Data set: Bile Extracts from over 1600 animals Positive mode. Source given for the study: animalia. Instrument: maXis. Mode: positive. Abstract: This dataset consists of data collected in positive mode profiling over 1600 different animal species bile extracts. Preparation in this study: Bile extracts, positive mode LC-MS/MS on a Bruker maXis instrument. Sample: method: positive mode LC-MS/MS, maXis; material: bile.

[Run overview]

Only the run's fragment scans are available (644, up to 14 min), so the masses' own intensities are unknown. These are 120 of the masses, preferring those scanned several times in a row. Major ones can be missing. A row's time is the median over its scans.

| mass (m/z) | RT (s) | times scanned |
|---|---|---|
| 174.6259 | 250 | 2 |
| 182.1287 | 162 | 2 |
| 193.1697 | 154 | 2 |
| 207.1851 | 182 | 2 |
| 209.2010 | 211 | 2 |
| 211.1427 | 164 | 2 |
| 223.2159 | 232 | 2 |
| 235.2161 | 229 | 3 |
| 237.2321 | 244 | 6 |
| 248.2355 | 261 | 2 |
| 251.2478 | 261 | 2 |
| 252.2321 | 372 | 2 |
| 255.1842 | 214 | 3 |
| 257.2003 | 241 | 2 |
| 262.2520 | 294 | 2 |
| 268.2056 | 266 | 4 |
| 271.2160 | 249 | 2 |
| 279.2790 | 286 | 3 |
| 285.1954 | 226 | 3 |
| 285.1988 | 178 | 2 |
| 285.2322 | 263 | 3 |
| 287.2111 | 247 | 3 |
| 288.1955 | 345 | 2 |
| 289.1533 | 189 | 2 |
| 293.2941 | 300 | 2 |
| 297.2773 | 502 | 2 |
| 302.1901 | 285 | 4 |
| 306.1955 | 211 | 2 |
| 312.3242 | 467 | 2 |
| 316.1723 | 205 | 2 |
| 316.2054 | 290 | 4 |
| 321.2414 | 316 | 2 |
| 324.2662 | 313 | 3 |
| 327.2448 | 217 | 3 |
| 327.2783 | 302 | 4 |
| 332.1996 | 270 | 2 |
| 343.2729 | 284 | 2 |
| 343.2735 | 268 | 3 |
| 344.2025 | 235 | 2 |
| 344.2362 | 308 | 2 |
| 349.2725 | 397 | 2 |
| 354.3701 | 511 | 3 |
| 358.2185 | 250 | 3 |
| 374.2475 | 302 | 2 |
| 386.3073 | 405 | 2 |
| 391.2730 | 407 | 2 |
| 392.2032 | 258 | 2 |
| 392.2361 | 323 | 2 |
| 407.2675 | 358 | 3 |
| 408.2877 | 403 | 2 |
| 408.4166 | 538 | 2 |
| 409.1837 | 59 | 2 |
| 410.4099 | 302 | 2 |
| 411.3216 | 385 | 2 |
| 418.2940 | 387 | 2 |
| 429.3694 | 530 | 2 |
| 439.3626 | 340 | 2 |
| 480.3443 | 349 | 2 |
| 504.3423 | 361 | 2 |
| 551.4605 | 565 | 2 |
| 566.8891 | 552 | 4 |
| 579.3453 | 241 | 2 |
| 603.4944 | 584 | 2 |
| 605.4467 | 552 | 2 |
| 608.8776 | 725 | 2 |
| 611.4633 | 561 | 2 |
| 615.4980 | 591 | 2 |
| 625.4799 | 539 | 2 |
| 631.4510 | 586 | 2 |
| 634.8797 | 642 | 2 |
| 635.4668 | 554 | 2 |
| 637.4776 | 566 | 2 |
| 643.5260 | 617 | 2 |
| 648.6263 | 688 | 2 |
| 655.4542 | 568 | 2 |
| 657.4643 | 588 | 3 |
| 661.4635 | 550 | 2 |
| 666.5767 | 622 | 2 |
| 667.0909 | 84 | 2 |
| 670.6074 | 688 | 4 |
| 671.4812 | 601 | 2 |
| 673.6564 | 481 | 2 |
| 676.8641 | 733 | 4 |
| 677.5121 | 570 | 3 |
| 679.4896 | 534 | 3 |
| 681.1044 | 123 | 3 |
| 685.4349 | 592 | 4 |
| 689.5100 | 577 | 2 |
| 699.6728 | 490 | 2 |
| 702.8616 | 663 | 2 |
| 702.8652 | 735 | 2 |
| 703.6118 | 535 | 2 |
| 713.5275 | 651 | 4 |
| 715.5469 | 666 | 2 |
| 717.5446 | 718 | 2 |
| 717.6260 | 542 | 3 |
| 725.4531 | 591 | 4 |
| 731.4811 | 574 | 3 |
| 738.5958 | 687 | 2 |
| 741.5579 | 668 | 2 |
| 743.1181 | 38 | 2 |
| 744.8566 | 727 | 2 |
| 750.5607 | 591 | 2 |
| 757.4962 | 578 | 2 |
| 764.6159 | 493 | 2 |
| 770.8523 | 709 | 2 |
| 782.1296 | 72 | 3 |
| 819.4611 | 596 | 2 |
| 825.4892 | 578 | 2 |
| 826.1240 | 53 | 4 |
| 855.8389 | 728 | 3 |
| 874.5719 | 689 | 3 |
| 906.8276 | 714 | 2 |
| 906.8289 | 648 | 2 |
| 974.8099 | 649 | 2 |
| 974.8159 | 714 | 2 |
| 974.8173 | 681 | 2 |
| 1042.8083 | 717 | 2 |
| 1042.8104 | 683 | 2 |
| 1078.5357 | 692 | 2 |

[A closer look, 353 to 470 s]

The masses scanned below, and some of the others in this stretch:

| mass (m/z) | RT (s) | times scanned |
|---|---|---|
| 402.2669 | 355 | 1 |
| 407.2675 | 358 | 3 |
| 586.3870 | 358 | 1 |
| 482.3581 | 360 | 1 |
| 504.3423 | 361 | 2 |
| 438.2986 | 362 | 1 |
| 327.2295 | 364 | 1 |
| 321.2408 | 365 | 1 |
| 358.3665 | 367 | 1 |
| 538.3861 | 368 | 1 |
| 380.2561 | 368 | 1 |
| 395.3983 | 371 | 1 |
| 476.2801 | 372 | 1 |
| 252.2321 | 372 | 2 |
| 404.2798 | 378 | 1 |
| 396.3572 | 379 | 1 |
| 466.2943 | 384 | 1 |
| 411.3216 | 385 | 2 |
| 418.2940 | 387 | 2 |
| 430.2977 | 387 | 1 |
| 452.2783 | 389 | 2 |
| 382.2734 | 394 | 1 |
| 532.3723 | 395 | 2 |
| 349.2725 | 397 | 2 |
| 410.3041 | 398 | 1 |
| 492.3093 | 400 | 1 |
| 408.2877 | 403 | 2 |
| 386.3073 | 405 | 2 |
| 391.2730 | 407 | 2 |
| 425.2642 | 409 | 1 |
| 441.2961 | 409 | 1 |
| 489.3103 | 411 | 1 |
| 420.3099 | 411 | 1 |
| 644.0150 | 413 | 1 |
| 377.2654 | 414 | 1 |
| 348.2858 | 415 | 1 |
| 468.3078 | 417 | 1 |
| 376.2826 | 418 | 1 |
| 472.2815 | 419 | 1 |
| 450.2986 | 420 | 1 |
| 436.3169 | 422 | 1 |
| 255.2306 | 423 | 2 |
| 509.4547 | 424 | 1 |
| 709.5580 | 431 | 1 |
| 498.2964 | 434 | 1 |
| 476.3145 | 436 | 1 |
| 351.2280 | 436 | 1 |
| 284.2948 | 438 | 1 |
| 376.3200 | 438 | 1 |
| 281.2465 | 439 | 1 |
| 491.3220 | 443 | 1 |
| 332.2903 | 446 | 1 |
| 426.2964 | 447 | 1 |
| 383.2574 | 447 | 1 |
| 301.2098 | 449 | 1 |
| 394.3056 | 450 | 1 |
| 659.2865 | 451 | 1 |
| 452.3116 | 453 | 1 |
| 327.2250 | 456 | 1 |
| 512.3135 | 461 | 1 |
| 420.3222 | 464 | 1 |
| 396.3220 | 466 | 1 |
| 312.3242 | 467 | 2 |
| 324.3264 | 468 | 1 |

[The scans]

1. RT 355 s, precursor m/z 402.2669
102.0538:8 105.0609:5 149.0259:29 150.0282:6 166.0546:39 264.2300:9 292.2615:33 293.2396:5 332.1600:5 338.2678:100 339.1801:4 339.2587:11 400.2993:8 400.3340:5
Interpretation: Ion C21H40NO4S+, likely [M+H]+ of C21H39NO4S; structure open. Estimated probability 0.94.
Assigned peaks: 338.2678 C20H36NO3+ (loss of CH4OS); 292.2615 C19H34NO+; 264.2300 C17H30NO+; 166.0546 C5H12NO3S+; 149.0259 C5H9O3S+; 102.0538 C4H8NO2+

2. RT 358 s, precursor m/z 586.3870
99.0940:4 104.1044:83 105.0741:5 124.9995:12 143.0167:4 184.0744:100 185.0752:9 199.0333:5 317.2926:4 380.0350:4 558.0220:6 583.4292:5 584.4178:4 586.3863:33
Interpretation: Best ion formula, uncertain: C31H57NO7P+. This scan alone may not settle the call. Estimated probability 0.70.
Assigned peaks: 586.3863 precursor; 124.9995 C2H6O4P+

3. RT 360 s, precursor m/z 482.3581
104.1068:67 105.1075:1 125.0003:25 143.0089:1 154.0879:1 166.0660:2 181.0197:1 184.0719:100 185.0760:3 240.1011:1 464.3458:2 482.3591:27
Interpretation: Likely the lipid LPC O-16:0 (C24H52NO6P, [M+H]+). Estimated probability 0.89.
Assigned peaks: 482.3591 precursor; 184.0719 C5H15NO4P+; 125.0003 C2H6O4P+; 104.1068 C5H14NO+

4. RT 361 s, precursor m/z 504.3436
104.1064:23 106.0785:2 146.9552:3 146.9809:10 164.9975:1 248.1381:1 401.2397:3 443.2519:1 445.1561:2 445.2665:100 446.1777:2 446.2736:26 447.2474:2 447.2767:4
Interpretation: Elutes with scan 3, and together they fit one molecule, C24H52NO6P, as [M+H]+ there and [M+Na]+ here. Tentatively the lipid LPC O-16:0 (C24H52NO6P, [M+Na]+). Estimated probability 0.61.
Assigned peaks: 445.2665 C21H43NaO6P+ (loss of C3H9N); 146.9809 C2H5NaO4P+; 104.1064 C5H14NO+

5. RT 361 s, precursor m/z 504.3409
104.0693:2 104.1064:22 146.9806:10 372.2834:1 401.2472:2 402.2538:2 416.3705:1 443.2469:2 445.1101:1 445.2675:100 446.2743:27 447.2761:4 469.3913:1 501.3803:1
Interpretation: Comes out with scan 3, and the two masses fit one molecule, C24H52NO6P, as [M+H]+ there and [M+Na]+ here. Tentatively the lipid LPC O-16:0 (C24H52NO6P, [M+Na]+). Estimated probability 0.61.
Assigned peaks: 445.2675 C21H43NaO6P+ (loss of C3H9N); 146.9806 C2H5NaO4P+; 104.1064 C5H14NO+

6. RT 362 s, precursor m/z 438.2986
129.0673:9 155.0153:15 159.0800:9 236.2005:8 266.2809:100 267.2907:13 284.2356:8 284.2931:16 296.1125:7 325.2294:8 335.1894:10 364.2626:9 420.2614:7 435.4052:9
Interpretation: Best ion formula, uncertain: C21H45NO6P+.

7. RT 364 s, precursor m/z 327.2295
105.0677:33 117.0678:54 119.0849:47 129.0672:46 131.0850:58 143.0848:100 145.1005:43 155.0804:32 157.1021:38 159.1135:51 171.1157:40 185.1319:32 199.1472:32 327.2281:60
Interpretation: Best ion formula, uncertain: C22H31O2+.

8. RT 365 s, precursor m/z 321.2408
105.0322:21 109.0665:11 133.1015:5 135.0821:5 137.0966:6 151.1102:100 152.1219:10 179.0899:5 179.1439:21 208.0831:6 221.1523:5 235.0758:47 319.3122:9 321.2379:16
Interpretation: Best ion formula, uncertain: C20H33O3+. Estimated probability 0.79.
Assigned peaks: 221.1523 C14H21O2+; 179.1439 C12H19O+; 151.1102 C10H15O+; 137.0966 C9H13O+; 133.1015 C10H13+; 105.0322 C7H5O+

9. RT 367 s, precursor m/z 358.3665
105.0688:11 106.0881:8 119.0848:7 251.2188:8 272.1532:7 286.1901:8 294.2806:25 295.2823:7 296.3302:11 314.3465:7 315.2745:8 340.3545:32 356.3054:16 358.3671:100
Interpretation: Best ion formula, uncertain: C22H48NO2+.

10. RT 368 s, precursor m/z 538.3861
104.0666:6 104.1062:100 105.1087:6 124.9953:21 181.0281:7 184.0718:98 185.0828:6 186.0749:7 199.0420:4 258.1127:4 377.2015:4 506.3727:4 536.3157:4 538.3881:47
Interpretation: lysophosphatidylcholine; LPC 19:0; C27H56NO7P; [M+H]+.
Assigned peaks: 538.3881 precursor; 184.0718 C5H15NO4P+; 104.1062 C5H14NO+

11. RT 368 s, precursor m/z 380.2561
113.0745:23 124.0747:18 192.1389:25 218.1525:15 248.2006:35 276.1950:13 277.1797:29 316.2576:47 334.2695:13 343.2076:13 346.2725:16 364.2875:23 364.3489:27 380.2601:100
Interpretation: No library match. Candidate ion formulas, none certain: C18H39NO5P+, score 0.17.

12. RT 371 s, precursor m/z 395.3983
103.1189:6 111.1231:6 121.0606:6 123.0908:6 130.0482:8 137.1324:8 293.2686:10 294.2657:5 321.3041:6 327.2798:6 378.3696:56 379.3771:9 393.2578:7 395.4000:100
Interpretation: Ion C25H51N2O+, likely [M+H]+ of C25H50N2O; structure open. Estimated probability 0.80.
Assigned peaks: 395.4000 precursor; 378.3696 C25H48NO+ (loss of NH3); 137.1324 C10H17+; 123.0908 C7H11N2+

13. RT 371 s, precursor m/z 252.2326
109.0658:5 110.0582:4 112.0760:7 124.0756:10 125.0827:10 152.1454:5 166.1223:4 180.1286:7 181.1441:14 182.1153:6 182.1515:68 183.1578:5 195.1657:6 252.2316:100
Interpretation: Best ion formula, uncertain: C16H30NO+. This scan alone may not settle the call.

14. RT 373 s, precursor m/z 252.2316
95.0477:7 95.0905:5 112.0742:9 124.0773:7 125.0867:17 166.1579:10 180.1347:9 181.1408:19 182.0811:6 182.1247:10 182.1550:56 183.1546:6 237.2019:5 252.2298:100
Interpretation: Best ion formula, uncertain: C16H30NO+. Estimated probability 0.73.
Assigned peaks: 252.2298 precursor; 182.1550 C11H20NO+ (loss of C5H10); 166.1579 C11H20N+ (loss of C5H10O); 112.0742 C6H10NO+; 95.0477 C6H7O+

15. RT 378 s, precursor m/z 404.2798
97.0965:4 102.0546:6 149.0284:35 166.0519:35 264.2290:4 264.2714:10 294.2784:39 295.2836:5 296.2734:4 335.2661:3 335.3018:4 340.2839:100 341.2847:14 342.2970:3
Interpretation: Ion C21H42NO4S+, likely [M+H]+ of C21H41NO4S; structure open. Estimated probability 0.95. Likely class: Carboxylic acids and derivatives.
Ranked candidates for C21H41NO4S [M+H]+: 0.14 2-(hexadecanoylamino)-4-methylsulfinylbutanoic acid, CCCCCCCCCCCCCCCC(=O)NC(CCS(C)=O)C(=O)O (in silico); 0.86 something else
Assigned peaks: 340.2839 C20H38NO3+ (loss of CH4OS); 294.2784 C19H36NO+; 166.0519 C5H12NO3S+; 102.0546 C4H8NO2+

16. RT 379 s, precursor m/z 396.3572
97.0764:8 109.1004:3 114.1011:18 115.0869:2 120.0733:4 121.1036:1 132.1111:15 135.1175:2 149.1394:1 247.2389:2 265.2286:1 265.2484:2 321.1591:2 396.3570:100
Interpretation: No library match. No confident formula. Fragments with one fitting formula: 149.1394 C5H17N4O+, 135.1175 C10H15+, 115.0869 C5H11N2O+, 114.1011 C5H12N3+, 97.0764 C5H9N2+.

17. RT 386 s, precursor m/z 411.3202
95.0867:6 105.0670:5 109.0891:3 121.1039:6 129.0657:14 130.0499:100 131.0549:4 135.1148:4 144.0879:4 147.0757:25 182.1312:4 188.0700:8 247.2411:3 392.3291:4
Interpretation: Tentatively the lipid FA 18:1 amide of glutamine (C23H42N2O4, [M+H]+). Estimated probability 0.60.
Assigned peaks: 188.0700 C11H10NO2+; 147.0757 C5H11N2O3+; 130.0499 C5H8NO3+; 129.0657 C5H9N2O2+; 105.0670 C3H9N2O2+; 95.0867 C7H11+

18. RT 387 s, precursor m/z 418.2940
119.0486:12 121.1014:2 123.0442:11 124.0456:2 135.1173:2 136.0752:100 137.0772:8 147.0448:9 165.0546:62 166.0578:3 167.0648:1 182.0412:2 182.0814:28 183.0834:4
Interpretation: Ion C25H40NO4+, likely [M+H]+ of C25H39NO4; structure open. Estimated probability 0.96.
Assigned peaks: 182.0814 C9H12NO3+; 165.0546 C9H9O3+; 147.0448 C9H7O2+; 136.0752 C8H10NO+; 123.0442 C7H7O2+; 119.0486 C8H7O+

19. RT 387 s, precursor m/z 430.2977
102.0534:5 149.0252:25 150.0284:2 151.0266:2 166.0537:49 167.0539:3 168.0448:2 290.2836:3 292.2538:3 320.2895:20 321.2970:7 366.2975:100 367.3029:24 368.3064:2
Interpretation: Level 3: related to FA 18:1 amide of methionine, with +O (+15.9949 Da). Formula C23H43NO4S, [M+H]+. Treat the relationship as a lead only.
Assigned peaks: 366.2975 C22H40NO3+ (loss of CH4OS); 290.2836 C20H36N+; 166.0537 C5H12NO3S+; 149.0252 C5H9O3S+; 102.0534 C4H8NO2+

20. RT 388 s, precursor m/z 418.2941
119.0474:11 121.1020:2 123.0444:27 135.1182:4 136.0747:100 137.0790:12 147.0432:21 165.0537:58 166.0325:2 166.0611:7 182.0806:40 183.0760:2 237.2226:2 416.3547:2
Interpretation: Ion C25H40NO4+, likely [M+H]+ of C25H39NO4; structure open. Estimated probability 0.95.
Assigned peaks: 182.0806 C9H12NO3+; 165.0537 C9H9O3+; 147.0432 C9H7O2+; 136.0747 C8H10NO+; 123.0444 C7H7O2+; 119.0474 C8H7O+

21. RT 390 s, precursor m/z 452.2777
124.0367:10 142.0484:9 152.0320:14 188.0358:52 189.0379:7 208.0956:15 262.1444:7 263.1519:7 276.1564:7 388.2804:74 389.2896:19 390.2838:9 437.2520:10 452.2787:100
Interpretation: Elutes with scan 19, and together they fit one molecule, C23H43NO4S, as [M+H]+ there and [M+Na]+ here. That would make the ion C23H43NNaO4S+.
Assigned peaks: 452.2787 precursor; 388.2804 C22H39NNaO3+ (loss of CH4OS); 276.1564 C14H23NNaO3+; 262.1444 C12H24NO3S+; 152.0320 C5H7NNaO3+; 124.0367 C4H7NNaO2+

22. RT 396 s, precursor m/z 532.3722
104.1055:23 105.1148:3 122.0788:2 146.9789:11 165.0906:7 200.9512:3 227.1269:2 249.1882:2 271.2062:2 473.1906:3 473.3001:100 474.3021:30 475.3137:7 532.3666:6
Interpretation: Level 3: C26H56NO6P | [M+Na]+ | LPC O-18:0 or isomer.
Assigned peaks: 532.3666 precursor; 473.3001 C23H47NaO6P+ (loss of C3H9N); 104.1055 C5H14NO+

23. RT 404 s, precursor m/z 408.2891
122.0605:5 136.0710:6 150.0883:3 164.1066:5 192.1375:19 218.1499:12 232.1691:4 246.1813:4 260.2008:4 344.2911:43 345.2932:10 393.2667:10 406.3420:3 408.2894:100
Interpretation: Ion C22H43NNaO2S+, likely [M+Na]+ of C22H43NO2S; structure open. Another ion of the same compound would help confirm this. Estimated probability 0.71.
Assigned peaks: 408.2894 precursor; 344.2911 C21H39NNaO+ (loss of CH4OS); 246.1813 C14H25NNaO+; 218.1499 C12H21NNaO+; 192.1375 C12H18NO+; 164.1066 C10H14NO+; 150.0883 C7H13NNaO+; 122.0605 C7H8NO+

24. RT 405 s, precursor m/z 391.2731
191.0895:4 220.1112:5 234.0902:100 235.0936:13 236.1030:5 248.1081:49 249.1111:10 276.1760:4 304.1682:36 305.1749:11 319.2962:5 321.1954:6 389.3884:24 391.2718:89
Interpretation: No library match. Candidate ion formulas, none certain: C26H35N2O+, score 0.50. The first would be C26H34N2O as [M+H]+. Under C26H35N2O+: assigned ions: 321.1954 C21H25N2O+, 304.1682 C21H22NO+, 248.1081 C17H14NO+, 234.0902 C16H12NO+, 220.1112 C16H14N+.

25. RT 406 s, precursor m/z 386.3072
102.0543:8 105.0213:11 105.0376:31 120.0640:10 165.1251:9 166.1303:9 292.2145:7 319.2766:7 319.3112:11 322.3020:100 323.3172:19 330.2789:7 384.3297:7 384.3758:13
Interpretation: Comes out with scan 23, and the two masses fit one molecule, C22H43NO2S, as [M+Na]+ there and [M+H]+ here. That would make the ion C22H44NO2S+.

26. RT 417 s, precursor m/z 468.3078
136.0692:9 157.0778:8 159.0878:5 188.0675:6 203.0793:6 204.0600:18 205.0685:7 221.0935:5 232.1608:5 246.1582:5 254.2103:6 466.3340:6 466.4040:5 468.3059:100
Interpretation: Composition C27H43NNaO4+; not identified further. Another ion of the same compound would help confirm this.

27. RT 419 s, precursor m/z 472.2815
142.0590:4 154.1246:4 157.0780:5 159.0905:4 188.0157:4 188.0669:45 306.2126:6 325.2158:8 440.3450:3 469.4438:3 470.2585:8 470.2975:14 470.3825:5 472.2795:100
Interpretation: Tentatively the lipid FA 20:5 amide of phenylalanine (C29H39NO3, [M+Na]+). Another ion of the same compound would help confirm this. Estimated probability 0.64.
Assigned peaks: 472.2795 precursor; 188.0669 C9H11NNaO2+

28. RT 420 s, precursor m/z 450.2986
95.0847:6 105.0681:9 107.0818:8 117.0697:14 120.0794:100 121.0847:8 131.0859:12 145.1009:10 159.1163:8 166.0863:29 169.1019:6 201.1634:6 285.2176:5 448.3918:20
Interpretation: Comes out with scan 27, and the two masses fit one molecule, C29H39NO3, as [M+Na]+ there and [M+H]+ here. Tentative: FA 20:5 amide of phenylalanine (C29H39NO3, [M+H]+).
Assigned peaks: 201.1634 C15H21+; 169.1019 C13H13+; 166.0863 C9H12NO2+; 159.1163 C12H15+; 145.1009 C11H13+; 131.0859 C10H11+; 120.0794 C8H10N+; 117.0697 C9H9+; 95.0847 C7H11+

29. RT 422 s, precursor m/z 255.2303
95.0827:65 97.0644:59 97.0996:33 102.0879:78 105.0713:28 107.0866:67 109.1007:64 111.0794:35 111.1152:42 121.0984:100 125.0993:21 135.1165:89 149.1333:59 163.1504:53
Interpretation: Composition C16H31O2+; not identified further. Some main peaks are unassigned, so the spectrum may be mixed.

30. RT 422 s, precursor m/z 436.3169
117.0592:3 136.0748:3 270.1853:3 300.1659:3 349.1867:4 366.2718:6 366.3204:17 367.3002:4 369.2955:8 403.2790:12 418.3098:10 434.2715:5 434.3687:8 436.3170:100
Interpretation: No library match. Candidate ion formulas, none certain: C24H42N3O4+, score 0.31. Mass differences fit H2O to 418.3098.

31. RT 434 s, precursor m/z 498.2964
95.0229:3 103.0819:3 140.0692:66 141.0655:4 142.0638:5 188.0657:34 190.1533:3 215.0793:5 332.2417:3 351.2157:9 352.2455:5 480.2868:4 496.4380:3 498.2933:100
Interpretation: Tentatively the lipid FA 22:6 amide of phenylalanine (C31H41NO3, [M+Na]+). Another ion of the same compound would help confirm this. Estimated probability 0.69.
Assigned peaks: 498.2933 precursor; 480.2868 C31H39NNaO2+ (loss of H2O)

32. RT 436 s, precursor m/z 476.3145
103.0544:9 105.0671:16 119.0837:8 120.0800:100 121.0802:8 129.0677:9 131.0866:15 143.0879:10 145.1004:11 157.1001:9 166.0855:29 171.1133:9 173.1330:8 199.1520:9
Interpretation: Appears at about the same time as scan 31, and together they fit one molecule, C31H41NO3, as [M+Na]+ there and [M+H]+ here. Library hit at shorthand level: FA 22:6 amide of phenylalanine | C31H41NO3 | [M+H]+.
Assigned peaks: 173.1330 C13H17+; 166.0855 C9H12NO2+; 157.1001 C12H13+; 145.1004 C11H13+; 131.0866 C10H11+; 120.0800 C8H10N+; 103.0544 C8H7+

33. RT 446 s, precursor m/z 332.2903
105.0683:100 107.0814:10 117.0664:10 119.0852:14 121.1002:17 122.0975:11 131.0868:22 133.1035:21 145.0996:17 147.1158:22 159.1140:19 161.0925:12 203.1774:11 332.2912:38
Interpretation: Ion C22H38NO+, likely [M+H]+ of C22H37NO; structure open. This scan alone may not settle the call. Estimated probability 0.92.
Assigned peaks: 332.2912 precursor; 203.1774 C15H23+; 147.1158 C11H15+; 145.0996 C11H13+; 131.0868 C10H11+; 122.0975 C8H12N+; 121.1002 C9H13+; 119.0852 C9H11+; 105.0683 C8H9+

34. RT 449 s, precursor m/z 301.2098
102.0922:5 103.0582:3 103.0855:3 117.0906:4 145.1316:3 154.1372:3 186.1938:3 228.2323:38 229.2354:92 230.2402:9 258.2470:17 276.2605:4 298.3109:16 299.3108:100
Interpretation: Composition C18H30NaO2+; not identified further. Another ion of the same compound would help confirm this. Some main peaks are unassigned, so the spectrum may be mixed.

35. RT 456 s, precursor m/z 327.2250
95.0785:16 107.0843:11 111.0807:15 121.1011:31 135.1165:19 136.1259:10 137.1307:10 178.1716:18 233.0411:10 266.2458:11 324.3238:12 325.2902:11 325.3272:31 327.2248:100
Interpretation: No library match. No confident formula. Fragments with one fitting formula: 121.1011 C9H13+.

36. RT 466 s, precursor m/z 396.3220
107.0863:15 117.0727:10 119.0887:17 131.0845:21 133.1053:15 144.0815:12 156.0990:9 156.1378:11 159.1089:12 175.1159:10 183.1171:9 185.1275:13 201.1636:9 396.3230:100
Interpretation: Tentatively amylamine-C20:4, CCCCCC=CCC=CCC=CCC=CCCCC(=O)NCCCCC or a related isomer (C25H43NO, [M+Na]+).

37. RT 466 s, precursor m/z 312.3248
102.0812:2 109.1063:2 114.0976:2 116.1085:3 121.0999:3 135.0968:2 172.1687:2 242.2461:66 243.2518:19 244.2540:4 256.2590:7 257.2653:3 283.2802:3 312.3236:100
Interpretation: Tentatively N-ethyloctadecanamide, CCCCCCCCCCCCCCCCCC(=O)NCC or a related isomer (C20H41NO, [M+H]+). This scan alone may not settle the call. Estimated probability 0.51.
Assigned peaks: 312.3236 precursor; 242.2461 C15H32NO+ (loss of C5H10)

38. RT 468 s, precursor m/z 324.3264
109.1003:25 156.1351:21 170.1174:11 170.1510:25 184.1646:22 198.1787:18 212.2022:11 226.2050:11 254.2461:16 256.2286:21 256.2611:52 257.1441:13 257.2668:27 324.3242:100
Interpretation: Best ion formula, uncertain: C21H42NO+.

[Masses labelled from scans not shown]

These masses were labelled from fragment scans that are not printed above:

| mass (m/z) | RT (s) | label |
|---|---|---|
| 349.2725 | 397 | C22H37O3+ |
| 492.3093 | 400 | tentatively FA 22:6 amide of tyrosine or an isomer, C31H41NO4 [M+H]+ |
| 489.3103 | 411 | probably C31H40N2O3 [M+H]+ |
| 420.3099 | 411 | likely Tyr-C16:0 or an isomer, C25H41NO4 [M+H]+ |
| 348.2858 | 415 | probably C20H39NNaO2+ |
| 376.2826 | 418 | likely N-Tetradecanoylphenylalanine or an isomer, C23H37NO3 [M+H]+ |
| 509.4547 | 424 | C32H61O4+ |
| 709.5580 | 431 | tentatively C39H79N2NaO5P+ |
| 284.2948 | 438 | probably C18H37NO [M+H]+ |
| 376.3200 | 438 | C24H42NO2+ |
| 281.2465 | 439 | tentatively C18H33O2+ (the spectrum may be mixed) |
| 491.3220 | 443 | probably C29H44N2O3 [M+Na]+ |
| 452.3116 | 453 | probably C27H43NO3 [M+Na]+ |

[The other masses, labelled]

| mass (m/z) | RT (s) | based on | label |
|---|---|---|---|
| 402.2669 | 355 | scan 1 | probably C21H39NO4S [M+H]+ |
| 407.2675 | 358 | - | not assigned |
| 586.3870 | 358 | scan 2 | tentatively C31H57NO7P+ |
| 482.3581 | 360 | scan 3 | likely LPC O-16:0, C24H52NO6P [M+H]+ |
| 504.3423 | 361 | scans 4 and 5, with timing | probably [M+Na]+ of the molecule that gives 482.3581 (likely LPC O-16:0) |
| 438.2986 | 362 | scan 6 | tentatively C21H45NO6P+ |
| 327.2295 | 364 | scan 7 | tentatively C22H31O2+ |
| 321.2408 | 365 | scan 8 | tentatively C20H33O3+ |
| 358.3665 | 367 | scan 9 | tentatively C22H48NO2+ |
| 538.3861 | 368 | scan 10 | LPC 19:0, C27H56NO7P [M+H]+ |
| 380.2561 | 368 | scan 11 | not assigned |
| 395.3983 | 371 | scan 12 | probably C25H50N2O [M+H]+ |
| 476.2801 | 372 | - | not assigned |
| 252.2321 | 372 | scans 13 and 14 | tentatively C16H30NO+ |
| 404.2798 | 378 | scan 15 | probably C21H41NO4S [M+H]+ |
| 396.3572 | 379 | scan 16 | not assigned |
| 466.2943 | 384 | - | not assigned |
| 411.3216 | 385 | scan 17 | tentatively FA 18:1 amide of glutamine, C23H42N2O4 [M+H]+ |
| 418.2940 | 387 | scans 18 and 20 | probably C25H39NO4 [M+H]+ |
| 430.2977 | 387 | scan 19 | probably C23H43NO4S [M+H]+ |
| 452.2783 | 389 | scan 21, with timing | probably [M+Na]+ of the molecule that gives 430.2977 (C23H43NO4S) |
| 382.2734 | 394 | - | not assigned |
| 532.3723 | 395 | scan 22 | tentatively LPC O-18:0 or an isomer, C26H56NO6P [M+Na]+ |
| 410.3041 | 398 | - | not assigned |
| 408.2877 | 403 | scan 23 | probably C22H43NO2S [M+Na]+ |
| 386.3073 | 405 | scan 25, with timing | probably [M+H]+ of the molecule that gives 408.2877 (C22H43NO2S) |
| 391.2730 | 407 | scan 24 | not assigned |
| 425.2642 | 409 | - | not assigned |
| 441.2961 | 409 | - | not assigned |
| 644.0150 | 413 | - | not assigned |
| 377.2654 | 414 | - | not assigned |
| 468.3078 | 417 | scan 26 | probably C27H43NNaO4+ |
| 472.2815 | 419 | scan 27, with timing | probably [M+Na]+ of the molecule that gives 450.2986 (tentatively FA 20:5 amide of phenylalanine or an isomer) |
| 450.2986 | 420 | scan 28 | tentatively FA 20:5 amide of phenylalanine or an isomer, C29H39NO3 [M+H]+ |
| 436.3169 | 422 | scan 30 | not assigned |
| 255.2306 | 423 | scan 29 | probably C16H31O2+ (the spectrum may be mixed) |
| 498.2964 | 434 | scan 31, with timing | probably [M+Na]+ of the molecule that gives 476.3145 (putatively FA 22:6 amide of phenylalanine) |
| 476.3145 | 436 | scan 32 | putatively FA 22:6 amide of phenylalanine, C31H41NO3 [M+H]+ |
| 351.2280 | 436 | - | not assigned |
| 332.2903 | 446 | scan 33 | probably C22H37NO [M+H]+ |
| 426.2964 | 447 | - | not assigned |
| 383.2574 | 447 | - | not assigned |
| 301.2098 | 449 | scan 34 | probably C18H30NaO2+ (the spectrum may be mixed) |
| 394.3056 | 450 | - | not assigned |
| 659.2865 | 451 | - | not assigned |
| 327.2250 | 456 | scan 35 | not assigned |
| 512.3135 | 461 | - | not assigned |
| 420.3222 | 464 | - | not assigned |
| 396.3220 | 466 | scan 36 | tentatively amylamine-C20:4 or an isomer, C25H43NO [M+Na]+ |
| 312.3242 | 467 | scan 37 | tentatively N-ethyloctadecanamide or an isomer, C20H41NO [M+H]+, usually a lab contaminant |
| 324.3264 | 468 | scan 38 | tentatively C21H42NO+ |

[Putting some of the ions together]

- At 360 s, 2 masses probably come from one molecule, likely LPC O-16:0 (C24H52NO6P): 482.3581 [M+H]+ and 504.3423 [M+Na]+.
- At 387 s, 2 masses probably come from one molecule, C23H43NO4S: 430.2977 [M+H]+ and 452.2783 [M+Na]+.
- At 403 s, 2 masses probably come from one molecule, C22H43NO2S: 408.2877 [M+Na]+ and 386.3073 [M+H]+.
- At 420 s, 2 masses probably come from one molecule, tentatively FA 20:5 amide of phenylalanine or an isomer (C29H39NO3): 450.2986 [M+H]+ and 472.2815 [M+Na]+.
- At 436 s, 2 masses probably come from one molecule, putatively FA 22:6 amide of phenylalanine (C31H41NO3): 476.3145 [M+H]+ and 498.2964 [M+Na]+.